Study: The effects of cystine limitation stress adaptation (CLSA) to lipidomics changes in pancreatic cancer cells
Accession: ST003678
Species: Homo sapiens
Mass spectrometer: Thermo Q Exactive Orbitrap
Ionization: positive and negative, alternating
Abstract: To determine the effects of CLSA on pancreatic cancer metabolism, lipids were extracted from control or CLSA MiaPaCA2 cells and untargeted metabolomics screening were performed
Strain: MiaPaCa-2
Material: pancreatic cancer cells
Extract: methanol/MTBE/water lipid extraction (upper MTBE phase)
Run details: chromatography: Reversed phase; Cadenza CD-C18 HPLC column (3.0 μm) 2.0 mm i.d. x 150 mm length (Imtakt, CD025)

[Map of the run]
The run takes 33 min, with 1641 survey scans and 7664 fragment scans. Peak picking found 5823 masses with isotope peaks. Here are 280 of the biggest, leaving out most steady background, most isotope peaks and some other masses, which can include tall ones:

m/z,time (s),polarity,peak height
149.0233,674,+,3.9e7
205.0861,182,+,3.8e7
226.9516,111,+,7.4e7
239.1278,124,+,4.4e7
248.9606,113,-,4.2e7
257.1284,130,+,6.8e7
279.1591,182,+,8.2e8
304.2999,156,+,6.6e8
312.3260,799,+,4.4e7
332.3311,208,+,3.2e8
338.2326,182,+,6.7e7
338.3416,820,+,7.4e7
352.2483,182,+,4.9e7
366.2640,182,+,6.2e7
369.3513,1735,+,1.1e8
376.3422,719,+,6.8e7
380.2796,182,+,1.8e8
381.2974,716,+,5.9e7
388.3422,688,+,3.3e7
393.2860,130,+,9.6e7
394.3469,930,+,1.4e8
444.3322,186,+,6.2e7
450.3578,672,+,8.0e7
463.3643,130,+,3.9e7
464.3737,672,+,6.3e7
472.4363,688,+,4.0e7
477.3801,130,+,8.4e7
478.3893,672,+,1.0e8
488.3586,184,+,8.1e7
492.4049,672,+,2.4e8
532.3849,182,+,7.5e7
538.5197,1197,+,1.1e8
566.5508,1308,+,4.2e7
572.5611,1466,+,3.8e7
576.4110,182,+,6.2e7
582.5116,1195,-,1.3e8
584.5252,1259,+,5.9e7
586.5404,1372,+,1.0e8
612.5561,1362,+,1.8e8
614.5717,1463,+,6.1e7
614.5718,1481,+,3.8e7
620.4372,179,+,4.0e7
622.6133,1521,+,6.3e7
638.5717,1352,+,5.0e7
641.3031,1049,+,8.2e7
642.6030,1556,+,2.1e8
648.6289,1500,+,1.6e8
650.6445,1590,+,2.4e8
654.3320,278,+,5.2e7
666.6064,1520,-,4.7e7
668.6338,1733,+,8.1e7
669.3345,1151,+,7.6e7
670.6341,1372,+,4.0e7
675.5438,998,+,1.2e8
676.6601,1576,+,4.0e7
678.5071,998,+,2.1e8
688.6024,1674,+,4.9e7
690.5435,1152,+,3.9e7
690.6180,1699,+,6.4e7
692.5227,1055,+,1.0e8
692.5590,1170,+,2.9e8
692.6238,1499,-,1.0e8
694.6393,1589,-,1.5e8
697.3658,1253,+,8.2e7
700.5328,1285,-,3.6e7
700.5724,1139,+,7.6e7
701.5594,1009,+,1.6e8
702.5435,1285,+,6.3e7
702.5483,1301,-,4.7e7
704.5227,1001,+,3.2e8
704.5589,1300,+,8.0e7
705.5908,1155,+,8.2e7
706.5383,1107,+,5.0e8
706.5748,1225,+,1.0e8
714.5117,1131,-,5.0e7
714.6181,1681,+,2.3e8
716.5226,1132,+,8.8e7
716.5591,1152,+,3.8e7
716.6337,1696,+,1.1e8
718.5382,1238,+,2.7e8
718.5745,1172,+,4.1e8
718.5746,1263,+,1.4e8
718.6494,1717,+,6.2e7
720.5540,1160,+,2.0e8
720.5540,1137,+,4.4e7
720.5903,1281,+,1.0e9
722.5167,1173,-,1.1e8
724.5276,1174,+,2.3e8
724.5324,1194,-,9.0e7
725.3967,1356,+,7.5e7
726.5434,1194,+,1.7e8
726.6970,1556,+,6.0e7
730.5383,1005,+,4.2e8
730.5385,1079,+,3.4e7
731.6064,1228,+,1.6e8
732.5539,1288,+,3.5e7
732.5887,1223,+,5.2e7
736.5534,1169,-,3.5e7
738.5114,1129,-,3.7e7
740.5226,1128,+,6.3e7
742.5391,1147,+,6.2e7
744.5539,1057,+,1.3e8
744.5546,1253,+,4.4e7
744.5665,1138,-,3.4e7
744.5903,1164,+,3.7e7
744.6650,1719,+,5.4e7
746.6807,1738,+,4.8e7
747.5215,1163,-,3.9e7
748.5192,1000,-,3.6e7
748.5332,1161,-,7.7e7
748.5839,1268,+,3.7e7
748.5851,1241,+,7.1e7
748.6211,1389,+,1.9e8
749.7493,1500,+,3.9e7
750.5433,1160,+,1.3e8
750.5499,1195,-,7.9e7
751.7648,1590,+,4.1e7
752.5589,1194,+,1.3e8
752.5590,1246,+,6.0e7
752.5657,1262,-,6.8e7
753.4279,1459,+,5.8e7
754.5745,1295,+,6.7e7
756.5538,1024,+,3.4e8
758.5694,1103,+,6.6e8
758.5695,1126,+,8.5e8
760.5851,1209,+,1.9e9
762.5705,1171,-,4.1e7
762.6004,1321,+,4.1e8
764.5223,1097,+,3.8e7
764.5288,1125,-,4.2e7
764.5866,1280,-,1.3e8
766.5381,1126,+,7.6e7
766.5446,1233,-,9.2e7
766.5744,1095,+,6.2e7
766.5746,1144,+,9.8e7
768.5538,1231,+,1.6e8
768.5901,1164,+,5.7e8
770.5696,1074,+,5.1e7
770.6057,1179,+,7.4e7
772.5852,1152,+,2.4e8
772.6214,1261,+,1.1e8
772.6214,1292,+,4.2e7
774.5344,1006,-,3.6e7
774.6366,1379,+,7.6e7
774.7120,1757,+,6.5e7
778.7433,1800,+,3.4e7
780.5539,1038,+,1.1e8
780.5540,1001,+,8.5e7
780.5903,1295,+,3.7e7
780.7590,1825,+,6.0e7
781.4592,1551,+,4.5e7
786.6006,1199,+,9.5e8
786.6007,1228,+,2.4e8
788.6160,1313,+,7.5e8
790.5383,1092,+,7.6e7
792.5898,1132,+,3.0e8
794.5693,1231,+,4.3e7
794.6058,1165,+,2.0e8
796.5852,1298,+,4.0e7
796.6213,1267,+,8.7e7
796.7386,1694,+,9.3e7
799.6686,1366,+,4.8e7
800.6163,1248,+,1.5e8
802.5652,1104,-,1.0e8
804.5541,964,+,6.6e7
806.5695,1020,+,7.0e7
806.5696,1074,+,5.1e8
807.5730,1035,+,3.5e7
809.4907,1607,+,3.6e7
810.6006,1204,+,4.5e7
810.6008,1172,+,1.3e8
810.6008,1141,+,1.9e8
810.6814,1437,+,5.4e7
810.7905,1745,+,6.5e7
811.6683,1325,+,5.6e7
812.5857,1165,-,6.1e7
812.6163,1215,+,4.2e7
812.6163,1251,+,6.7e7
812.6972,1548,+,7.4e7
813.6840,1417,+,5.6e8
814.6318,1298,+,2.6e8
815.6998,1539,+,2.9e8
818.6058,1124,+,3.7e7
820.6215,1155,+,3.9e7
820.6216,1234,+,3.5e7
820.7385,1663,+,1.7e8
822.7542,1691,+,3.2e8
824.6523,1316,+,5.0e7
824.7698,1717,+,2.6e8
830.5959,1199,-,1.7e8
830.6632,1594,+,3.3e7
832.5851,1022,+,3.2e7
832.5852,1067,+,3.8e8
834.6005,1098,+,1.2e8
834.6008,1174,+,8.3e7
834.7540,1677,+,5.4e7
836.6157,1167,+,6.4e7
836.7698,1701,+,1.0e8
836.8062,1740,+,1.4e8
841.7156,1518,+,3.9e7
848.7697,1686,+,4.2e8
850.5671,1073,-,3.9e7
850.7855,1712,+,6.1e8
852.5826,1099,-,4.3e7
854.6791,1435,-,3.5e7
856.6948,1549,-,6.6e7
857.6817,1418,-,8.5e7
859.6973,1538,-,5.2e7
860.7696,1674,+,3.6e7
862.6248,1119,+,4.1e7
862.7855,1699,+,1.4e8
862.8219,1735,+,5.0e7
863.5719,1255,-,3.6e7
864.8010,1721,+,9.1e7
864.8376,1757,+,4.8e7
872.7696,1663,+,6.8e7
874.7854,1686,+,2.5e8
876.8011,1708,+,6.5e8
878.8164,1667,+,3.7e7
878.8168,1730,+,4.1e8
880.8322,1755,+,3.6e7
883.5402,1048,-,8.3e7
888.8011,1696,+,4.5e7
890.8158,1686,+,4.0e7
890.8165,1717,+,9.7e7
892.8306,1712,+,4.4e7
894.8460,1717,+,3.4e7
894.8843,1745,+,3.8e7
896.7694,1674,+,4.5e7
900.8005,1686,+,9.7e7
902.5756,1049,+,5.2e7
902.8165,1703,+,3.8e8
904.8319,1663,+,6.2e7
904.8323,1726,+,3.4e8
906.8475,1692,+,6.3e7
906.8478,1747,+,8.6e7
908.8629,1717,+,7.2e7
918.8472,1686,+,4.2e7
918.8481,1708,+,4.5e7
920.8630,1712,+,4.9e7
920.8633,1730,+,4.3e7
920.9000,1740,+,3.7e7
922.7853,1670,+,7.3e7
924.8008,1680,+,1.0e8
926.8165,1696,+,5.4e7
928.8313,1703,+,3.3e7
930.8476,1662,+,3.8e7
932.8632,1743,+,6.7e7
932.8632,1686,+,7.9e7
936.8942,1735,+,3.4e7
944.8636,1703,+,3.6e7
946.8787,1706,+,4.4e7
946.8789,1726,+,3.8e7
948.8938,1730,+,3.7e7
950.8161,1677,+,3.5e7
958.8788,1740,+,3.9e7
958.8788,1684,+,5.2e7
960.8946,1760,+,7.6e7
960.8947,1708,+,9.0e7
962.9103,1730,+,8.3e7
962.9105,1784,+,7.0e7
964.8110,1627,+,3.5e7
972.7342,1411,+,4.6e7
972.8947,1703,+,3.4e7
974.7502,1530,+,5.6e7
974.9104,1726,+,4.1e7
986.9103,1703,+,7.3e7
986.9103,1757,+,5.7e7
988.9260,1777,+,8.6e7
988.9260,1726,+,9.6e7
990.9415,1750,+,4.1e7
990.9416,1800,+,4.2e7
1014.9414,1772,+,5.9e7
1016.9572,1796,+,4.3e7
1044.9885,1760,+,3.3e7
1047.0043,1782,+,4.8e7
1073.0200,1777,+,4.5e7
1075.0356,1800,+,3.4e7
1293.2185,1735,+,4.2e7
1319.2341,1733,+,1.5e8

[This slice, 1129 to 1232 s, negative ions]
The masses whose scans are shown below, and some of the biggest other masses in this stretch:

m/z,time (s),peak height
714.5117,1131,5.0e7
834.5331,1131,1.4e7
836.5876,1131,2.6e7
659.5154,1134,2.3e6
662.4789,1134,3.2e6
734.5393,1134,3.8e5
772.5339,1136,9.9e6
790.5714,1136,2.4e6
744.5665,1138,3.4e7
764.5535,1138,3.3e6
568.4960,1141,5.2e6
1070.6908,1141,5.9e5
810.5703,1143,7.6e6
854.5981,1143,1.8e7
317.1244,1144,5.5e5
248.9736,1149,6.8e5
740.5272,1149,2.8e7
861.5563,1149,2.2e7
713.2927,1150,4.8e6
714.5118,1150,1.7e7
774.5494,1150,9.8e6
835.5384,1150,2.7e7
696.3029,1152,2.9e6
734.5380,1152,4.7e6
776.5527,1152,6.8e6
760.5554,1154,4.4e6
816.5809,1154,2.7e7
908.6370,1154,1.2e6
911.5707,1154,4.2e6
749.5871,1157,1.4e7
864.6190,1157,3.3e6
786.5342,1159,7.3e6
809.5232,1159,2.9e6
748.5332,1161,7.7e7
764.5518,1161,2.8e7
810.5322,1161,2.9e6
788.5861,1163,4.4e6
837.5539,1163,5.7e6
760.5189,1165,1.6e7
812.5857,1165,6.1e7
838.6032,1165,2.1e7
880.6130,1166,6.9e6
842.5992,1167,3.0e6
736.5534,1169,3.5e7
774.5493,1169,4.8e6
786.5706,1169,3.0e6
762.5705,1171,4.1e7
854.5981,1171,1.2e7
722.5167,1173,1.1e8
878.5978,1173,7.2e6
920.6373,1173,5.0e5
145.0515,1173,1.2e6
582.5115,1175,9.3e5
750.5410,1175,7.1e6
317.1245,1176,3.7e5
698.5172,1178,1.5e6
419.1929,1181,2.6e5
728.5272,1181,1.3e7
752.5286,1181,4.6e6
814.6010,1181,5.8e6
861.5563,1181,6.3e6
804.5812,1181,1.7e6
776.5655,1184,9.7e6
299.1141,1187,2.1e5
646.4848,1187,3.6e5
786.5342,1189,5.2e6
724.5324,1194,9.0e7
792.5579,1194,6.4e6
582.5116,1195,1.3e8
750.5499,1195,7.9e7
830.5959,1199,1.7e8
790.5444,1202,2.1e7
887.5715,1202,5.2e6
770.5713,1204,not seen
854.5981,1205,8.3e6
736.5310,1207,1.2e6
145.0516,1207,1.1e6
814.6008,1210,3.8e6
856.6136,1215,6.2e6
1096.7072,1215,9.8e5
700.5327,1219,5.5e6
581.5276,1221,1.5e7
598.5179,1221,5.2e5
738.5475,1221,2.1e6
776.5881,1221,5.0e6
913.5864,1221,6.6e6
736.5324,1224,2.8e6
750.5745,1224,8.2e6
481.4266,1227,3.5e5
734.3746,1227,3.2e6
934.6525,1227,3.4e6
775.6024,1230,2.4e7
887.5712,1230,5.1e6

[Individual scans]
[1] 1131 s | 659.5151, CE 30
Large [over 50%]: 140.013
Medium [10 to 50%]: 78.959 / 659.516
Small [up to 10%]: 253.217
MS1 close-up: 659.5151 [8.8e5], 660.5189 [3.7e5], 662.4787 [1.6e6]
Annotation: Probably PE-Cer 34:1;O2, C36H73N2O6P, as [M-H]-. A better scan would help confirm this.

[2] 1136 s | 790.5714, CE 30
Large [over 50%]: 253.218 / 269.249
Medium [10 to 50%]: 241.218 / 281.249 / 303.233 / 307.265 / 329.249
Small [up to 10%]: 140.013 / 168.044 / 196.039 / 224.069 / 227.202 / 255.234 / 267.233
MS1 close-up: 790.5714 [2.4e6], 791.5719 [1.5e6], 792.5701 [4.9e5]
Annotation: Tentative composition C42H80NO12-. Another ion of the same compound would help confirm this.

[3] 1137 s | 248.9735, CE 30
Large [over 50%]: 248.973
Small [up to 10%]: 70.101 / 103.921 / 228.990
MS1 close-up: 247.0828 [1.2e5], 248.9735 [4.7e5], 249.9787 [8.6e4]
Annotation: Likely inorganic or metal-containing ion. A better scan would help confirm this.

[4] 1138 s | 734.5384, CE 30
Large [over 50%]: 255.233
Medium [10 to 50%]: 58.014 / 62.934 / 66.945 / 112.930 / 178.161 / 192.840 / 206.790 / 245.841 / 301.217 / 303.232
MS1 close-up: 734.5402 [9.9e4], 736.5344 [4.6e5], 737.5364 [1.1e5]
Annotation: Candidate ion formulas, none certain: C46H72NO6- 0.15.

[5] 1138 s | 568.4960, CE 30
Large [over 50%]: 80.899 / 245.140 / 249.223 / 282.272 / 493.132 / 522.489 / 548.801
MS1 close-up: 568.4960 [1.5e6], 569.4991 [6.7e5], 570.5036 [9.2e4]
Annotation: Neutral losses: CH2O2 to 522.489. Tentative composition C34H66NO5-. Some main peaks are unassigned, so the spectrum may be mixed.

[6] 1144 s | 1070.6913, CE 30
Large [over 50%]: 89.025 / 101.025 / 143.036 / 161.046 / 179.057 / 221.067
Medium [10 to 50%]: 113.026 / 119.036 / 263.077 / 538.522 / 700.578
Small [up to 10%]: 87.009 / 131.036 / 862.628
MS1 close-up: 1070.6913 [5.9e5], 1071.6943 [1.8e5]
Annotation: Assigned product ions: 101.025 C4H5O3-, 89.025 C3H5O3-. C53H100NO20-; most likely C52H99NO18 as [M+HCOO]-. No structure assigned.
Candidates for C52H99NO18 [M+HCOO]-, with the chance of each: Gb3Cer d18:0/16:0, CCCCCCCCCCCCCCCC(=O)NC(COC1OC(CO)C(OC2OC(CO)C(OC3OC(CO)C(O)C(O)C3O)C(O)C2O)C(O)C1O)C(O)CCCCCCCCCCCCCCC, p=0.15; CCCCCCCCCCCCCCCCCCCC(=O)NC(COC1OC(CO)C(OC2OC(CO)C(OC3OC(CO)C(O)C(O)C3O)C(O)C2O)C(O)C1O)C(O)CCCCCCCCCCC, p=0.04; iGb3Cer d18:0/16:0, CCCCCCCCCCCCCCCC(=O)NC(COC1OC(CO)C(OC2OC(CO)C(O)C(OC3OC(CO)C(O)C(O)C3O)C2O)C(O)C1O)C(O)CCCCCCCCCCCCCCC, p=0.04; other, p=0.77

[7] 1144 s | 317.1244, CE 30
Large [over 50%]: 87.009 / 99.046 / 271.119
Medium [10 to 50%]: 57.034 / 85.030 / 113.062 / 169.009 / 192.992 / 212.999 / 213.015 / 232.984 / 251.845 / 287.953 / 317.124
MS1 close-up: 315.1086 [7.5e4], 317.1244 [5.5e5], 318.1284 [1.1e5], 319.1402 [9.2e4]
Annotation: Neutral losses: CH2O2 to 271.119. Tentative composition C14H21O8-. This spectrum alone may not be enough to confirm it.

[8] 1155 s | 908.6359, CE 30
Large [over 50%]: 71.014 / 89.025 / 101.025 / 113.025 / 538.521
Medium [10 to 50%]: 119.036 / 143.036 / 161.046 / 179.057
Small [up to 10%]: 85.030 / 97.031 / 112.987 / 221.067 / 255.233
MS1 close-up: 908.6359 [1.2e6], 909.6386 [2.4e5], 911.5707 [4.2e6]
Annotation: By mass alone: 89.025 C3H5O3-, 85.030 C4H5O2-, 71.014 C3H3O2-. Possible markers: 89.025 (lactate).

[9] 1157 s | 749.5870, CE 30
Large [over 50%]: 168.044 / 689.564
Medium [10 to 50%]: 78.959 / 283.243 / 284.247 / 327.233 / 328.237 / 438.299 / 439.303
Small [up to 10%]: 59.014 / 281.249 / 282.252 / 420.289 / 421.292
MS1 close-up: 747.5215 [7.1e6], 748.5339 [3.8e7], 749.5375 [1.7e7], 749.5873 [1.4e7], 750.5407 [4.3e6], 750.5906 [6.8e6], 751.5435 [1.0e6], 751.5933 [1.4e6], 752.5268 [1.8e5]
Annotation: Neutral losses: C2H4O2 to 689.564. Tentative composition C52H77O3-. This spectrum alone may not be enough to confirm it. Some main peaks are unassigned, so the spectrum may be mixed. The spectrum may be mixed.

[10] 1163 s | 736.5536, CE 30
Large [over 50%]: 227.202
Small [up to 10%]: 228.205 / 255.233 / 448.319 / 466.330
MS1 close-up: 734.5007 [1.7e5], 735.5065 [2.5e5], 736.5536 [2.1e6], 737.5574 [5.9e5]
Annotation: A weak lead: PC O-30:0, C38H78NO7P, [M+HCOO]-. A better scan would help confirm this.

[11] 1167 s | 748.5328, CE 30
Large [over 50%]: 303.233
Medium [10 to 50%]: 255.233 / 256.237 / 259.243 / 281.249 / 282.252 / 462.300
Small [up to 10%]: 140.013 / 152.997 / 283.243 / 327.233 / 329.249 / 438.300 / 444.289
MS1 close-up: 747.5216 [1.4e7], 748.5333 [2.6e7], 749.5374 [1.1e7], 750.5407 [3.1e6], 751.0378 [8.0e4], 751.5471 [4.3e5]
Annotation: Peaks explained: 303.233 C20H31O2-, 281.249 C18H33O2-, 255.233 C16H31O2-. Probably PE O-38:6, C43H76NO7P, as [M-H]-.

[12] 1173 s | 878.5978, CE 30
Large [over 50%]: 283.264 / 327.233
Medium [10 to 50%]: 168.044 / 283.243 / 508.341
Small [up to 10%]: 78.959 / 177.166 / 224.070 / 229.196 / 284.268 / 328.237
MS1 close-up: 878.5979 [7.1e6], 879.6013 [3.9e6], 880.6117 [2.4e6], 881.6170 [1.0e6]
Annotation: A weak lead: PC 40:6, C48H84NO8P, [M+HCOO]-.

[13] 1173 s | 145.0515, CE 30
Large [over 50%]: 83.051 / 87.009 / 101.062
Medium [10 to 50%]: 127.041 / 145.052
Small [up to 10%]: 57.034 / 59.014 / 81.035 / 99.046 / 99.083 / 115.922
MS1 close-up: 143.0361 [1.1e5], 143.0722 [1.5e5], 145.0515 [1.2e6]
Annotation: Neutral losses: H2O to 127.041, CO2 to 101.062. Tentative composition C6H9O4-.

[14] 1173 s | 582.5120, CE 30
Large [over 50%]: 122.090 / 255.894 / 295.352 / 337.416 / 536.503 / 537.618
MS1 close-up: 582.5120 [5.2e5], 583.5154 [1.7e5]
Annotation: Tentative composition C35H68NO5-. Some main peaks are unassigned, so the spectrum may be mixed.

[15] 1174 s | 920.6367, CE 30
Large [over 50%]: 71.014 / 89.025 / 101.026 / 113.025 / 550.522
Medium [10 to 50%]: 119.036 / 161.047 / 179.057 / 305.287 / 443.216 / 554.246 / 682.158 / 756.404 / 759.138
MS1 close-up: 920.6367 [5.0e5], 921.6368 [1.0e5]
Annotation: By mass alone: 89.025 C3H5O3-, 71.014 C3H3O2-. Possible markers: 89.025 (lactate).

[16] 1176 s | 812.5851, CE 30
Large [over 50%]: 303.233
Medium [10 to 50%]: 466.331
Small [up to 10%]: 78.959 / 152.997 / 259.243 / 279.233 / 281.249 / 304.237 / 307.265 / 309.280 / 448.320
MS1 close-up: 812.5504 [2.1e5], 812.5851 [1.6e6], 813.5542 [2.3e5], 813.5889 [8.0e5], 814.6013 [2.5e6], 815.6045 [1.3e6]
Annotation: Assigned ions: 466.331 C23H49NO6P-, 303.233 C20H31O2-. A weak lead: PC O-36:4, C44H82NO7P, [M+HCOO]-.

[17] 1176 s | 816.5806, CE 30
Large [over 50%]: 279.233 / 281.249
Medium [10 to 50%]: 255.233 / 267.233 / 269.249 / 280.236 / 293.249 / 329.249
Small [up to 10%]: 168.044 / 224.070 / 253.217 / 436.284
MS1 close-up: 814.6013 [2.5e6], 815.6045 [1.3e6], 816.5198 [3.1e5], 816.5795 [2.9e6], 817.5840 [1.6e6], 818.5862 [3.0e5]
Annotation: Tentative composition C44H83NO10P-.

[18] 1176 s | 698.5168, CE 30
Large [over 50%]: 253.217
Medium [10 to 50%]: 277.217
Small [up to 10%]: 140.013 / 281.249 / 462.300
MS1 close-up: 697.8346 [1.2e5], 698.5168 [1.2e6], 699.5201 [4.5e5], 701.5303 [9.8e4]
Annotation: Probably PE O-34:3, C39H74NO7P, as [M-H]-. A better scan would help confirm this.

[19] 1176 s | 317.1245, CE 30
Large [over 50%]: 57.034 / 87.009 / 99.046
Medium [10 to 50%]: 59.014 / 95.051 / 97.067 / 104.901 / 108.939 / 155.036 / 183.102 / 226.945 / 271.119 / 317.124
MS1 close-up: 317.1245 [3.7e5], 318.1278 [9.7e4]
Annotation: Neutral losses: CH2O2 to 271.119. Tentative composition C14H21O8-. This spectrum alone may not be enough to confirm it.

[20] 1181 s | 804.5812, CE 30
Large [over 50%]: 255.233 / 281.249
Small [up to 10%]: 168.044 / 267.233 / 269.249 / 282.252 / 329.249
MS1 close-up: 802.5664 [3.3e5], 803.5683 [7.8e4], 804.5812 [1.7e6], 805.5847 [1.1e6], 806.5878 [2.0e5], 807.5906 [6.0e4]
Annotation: Probably PC 34:1, C42H82NO8P, as [M+HCOO]-.

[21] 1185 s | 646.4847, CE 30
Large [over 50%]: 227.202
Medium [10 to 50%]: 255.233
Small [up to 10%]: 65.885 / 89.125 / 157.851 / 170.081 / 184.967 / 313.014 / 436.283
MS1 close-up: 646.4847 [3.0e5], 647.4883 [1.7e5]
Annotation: Probably PE O-30:1, C35H70NO7P, as [M-H]-.

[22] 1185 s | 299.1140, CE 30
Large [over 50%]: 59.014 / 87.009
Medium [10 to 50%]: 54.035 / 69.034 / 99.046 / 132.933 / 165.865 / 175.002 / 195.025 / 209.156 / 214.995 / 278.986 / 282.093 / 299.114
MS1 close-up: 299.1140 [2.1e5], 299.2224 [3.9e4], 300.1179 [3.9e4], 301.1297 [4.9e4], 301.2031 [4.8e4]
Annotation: Peaks explained: 99.046 C5H7O2-, 87.009 C3H3O3-, 69.034 C4H5O-, 59.014 C2H3O2-. Tentative composition C14H19O7-.

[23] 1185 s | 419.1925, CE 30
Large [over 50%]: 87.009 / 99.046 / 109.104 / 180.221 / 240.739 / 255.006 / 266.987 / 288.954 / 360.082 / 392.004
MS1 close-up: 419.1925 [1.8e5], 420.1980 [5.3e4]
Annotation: Tentative composition C19H31O10-. Some main peaks are unassigned, so the spectrum may be mixed.

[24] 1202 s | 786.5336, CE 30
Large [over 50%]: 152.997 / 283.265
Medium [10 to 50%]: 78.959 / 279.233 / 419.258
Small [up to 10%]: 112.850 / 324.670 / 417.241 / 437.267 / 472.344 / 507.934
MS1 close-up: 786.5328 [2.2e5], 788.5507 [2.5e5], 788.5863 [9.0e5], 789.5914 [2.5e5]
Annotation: Fragment formulas: 283.265 C18H35O2-, 279.233 C18H31O2-, 152.997 C3H6O5P-. A weak lead: PS 36:2, C42H78NO10P, [M-H]-.

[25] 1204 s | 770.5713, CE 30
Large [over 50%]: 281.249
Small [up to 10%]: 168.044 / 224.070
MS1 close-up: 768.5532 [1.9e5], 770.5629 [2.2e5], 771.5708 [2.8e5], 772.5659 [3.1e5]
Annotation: C43H81NO8P-; most likely C43H82NO8P as [M-H]-. No structure assigned.

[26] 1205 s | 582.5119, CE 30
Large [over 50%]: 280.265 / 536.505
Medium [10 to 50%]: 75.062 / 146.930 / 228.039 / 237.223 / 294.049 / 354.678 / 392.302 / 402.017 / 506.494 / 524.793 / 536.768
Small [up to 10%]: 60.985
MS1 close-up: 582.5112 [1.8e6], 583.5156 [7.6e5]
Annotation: Candidate ion formulas, none certain: C35H68NO5- 0.89.

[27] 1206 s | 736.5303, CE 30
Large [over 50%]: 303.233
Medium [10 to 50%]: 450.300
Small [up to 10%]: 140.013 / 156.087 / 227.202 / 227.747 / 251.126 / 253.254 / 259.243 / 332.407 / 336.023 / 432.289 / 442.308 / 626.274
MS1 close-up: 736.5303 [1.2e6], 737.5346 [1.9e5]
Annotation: Assigned ions: 450.300 C22H45NO6P-, 303.233 C20H31O2-, 259.243 C19H31-. Tentative composition C42H75NO7P-.

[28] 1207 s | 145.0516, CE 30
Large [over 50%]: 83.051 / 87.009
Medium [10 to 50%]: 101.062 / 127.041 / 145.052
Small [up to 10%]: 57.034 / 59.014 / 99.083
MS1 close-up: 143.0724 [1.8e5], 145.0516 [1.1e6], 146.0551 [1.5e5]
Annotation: Neutral losses: H2O to 127.041, CO2 to 101.062. Tentative composition C6H9O4-.

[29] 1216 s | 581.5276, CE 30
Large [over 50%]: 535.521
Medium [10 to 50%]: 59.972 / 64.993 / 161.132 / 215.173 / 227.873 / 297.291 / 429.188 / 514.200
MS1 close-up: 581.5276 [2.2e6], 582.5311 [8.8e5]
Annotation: Neutral losses: CH2O2 to 535.521. Assigned product ions: 535.521 C34H67N2O2-, 297.291 C18H37N2O-. Tentative composition C35H69N2O4-.

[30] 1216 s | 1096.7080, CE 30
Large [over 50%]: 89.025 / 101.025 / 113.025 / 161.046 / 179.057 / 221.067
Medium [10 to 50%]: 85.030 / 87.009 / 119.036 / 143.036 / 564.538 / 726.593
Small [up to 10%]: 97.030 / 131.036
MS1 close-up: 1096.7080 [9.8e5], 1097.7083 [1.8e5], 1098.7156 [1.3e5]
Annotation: By mass alone: 89.025 C3H5O3-, 87.009 C3H3O3-, 85.030 C4H5O2-. Possible markers: 89.025 (lactate).

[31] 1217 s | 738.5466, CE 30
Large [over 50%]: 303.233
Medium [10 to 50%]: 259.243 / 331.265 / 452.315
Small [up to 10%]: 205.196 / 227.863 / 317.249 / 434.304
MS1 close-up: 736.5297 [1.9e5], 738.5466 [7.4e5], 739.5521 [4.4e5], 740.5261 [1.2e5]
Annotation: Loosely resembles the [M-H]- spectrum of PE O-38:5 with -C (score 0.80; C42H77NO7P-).

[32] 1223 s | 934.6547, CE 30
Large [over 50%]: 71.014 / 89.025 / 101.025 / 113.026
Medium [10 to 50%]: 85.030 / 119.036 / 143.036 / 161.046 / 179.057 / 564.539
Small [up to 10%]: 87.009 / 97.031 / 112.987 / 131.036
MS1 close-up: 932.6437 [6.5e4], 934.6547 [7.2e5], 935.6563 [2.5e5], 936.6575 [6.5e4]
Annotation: By mass alone: 89.025 C3H5O3-, 87.009 C3H3O3-, 85.030 C4H5O2-, 71.014 C3H3O2-. Possible markers: 89.025 (lactate).

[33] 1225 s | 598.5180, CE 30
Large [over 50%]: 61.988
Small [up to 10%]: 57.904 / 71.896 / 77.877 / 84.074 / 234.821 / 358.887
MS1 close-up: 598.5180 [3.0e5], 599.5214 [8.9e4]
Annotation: Candidate ion formulas, none certain: C39H68NO3- 0.19.

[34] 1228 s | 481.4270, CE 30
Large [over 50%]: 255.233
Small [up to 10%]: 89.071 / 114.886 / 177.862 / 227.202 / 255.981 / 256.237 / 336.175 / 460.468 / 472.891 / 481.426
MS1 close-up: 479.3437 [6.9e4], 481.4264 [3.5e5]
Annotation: C30H57O4-; most likely C30H58O4 as [M-H]-. No structure assigned. Likely class: Fatty Acyls.
Candidates for C30H58O4 [M-H]-, with the chance of each: 3-hexadecanoyloxytetradecanoic acid, CCCCCCCCCCCCCCCC(=O)OC(CCCCCCCCCCC)CC(=O)O, p=0.17; 7-hexadecanoyloxytetradecanoic acid, CCCCCCCCCCCCCCCC(=O)OC(CCCCCCC)CCCCCC(=O)O, p=0.11; 6-hexadecanoyloxytetradecanoic acid, CCCCCCCCCCCCCCCC(=O)OC(CCCCCCCC)CCCCC(=O)O, p=0.09; 4-hexadecanoyloxytetradecanoic acid, CCCCCCCCCCCCCCCC(=O)OC(CCCCCCCCCC)CCC(=O)O, p=0.09; 10-hexadecanoyloxytetradecanoic acid, CCCCCCCCCCCCCCCC(=O)OC(CCCC)CCCCCCCCC(=O)O, p=0.09; other, p=0.45

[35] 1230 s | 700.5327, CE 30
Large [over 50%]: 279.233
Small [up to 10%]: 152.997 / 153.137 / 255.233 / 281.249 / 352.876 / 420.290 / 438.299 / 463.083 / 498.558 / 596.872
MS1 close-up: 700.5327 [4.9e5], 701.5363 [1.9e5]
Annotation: C39H75NO7P-; most likely C39H76NO7P as [M-H]-. No structure assigned. Likely class: Glycerophospholipids.

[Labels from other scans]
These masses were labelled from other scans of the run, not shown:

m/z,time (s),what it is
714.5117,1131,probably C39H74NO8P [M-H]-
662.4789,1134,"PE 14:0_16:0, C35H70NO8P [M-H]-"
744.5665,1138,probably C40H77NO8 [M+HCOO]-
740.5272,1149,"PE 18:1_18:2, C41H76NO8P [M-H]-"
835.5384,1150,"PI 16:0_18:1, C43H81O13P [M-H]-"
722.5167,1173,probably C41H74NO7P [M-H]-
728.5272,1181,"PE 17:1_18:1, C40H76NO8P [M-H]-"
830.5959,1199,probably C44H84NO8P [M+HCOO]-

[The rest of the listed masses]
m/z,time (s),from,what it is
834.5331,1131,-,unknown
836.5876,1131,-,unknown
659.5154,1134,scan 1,"likely PE-Cer 34:1;O2, C36H73N2O6P [M-H]-"
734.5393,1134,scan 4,unknown
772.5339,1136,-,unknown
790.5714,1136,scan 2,tentatively C42H80NO12-
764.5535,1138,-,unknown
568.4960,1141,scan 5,tentatively C34H66NO5- (the spectrum may be mixed)
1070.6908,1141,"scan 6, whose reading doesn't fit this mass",unknown
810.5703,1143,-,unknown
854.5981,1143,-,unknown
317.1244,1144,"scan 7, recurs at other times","tentatively C14H21O8- (perhaps background, or a peak's tail)"
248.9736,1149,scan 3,probably an inorganic or metal-containing ion
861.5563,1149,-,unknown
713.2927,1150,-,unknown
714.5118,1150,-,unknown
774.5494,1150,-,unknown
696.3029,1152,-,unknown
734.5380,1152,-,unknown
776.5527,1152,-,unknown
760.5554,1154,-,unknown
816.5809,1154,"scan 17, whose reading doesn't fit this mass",unknown
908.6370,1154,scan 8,unknown
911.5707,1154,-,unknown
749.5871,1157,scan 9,tentatively C52H77O3- (the spectrum may be mixed)
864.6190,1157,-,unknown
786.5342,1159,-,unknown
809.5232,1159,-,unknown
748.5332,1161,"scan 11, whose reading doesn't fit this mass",unknown
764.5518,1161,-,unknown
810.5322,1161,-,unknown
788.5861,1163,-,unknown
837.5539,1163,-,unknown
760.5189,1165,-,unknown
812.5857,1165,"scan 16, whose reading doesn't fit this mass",unknown
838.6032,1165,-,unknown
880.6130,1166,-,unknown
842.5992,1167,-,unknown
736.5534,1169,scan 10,"tentatively PC O-30:0, C38H78NO7P [M+HCOO]-"
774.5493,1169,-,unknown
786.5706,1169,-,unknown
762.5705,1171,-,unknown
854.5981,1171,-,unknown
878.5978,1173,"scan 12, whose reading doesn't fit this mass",unknown
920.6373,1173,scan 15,unknown
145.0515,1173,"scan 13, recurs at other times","tentatively C6H9O4- (perhaps background, or a peak's tail)"
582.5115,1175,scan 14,tentatively C35H68NO5- (the spectrum may be mixed)
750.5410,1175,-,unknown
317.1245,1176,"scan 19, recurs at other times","tentatively C14H21O8- (perhaps background, or a peak's tail)"
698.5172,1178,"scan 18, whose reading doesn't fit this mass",unknown
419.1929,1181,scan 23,tentatively C19H31O10- (the spectrum may be mixed)
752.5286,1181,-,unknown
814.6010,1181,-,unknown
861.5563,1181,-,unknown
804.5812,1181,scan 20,"likely PC 34:1, C42H82NO8P [M+HCOO]-"
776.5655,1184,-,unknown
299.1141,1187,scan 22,tentatively C14H19O7-
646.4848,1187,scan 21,"likely PE O-30:1, C35H70NO7P [M-H]-"
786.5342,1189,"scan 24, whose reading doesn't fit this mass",unknown
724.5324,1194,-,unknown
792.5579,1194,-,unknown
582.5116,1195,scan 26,unknown
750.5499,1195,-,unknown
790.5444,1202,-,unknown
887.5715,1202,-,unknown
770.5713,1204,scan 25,"probably C43H82NO8P [M-H]- (not in the survey scan, so doubtful)"
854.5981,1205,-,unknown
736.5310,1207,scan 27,tentatively C42H75NO7P-
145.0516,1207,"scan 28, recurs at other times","tentatively C6H9O4- (perhaps background, or a peak's tail)"
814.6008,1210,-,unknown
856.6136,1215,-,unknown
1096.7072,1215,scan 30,unknown
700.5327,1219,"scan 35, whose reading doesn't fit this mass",unknown
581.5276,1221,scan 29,tentatively C35H69N2O4-
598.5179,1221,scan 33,unknown
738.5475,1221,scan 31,unknown
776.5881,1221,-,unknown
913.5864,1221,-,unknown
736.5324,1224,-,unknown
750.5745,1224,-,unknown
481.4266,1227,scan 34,probably C30H58O4 [M-H]-
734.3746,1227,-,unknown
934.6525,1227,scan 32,unknown
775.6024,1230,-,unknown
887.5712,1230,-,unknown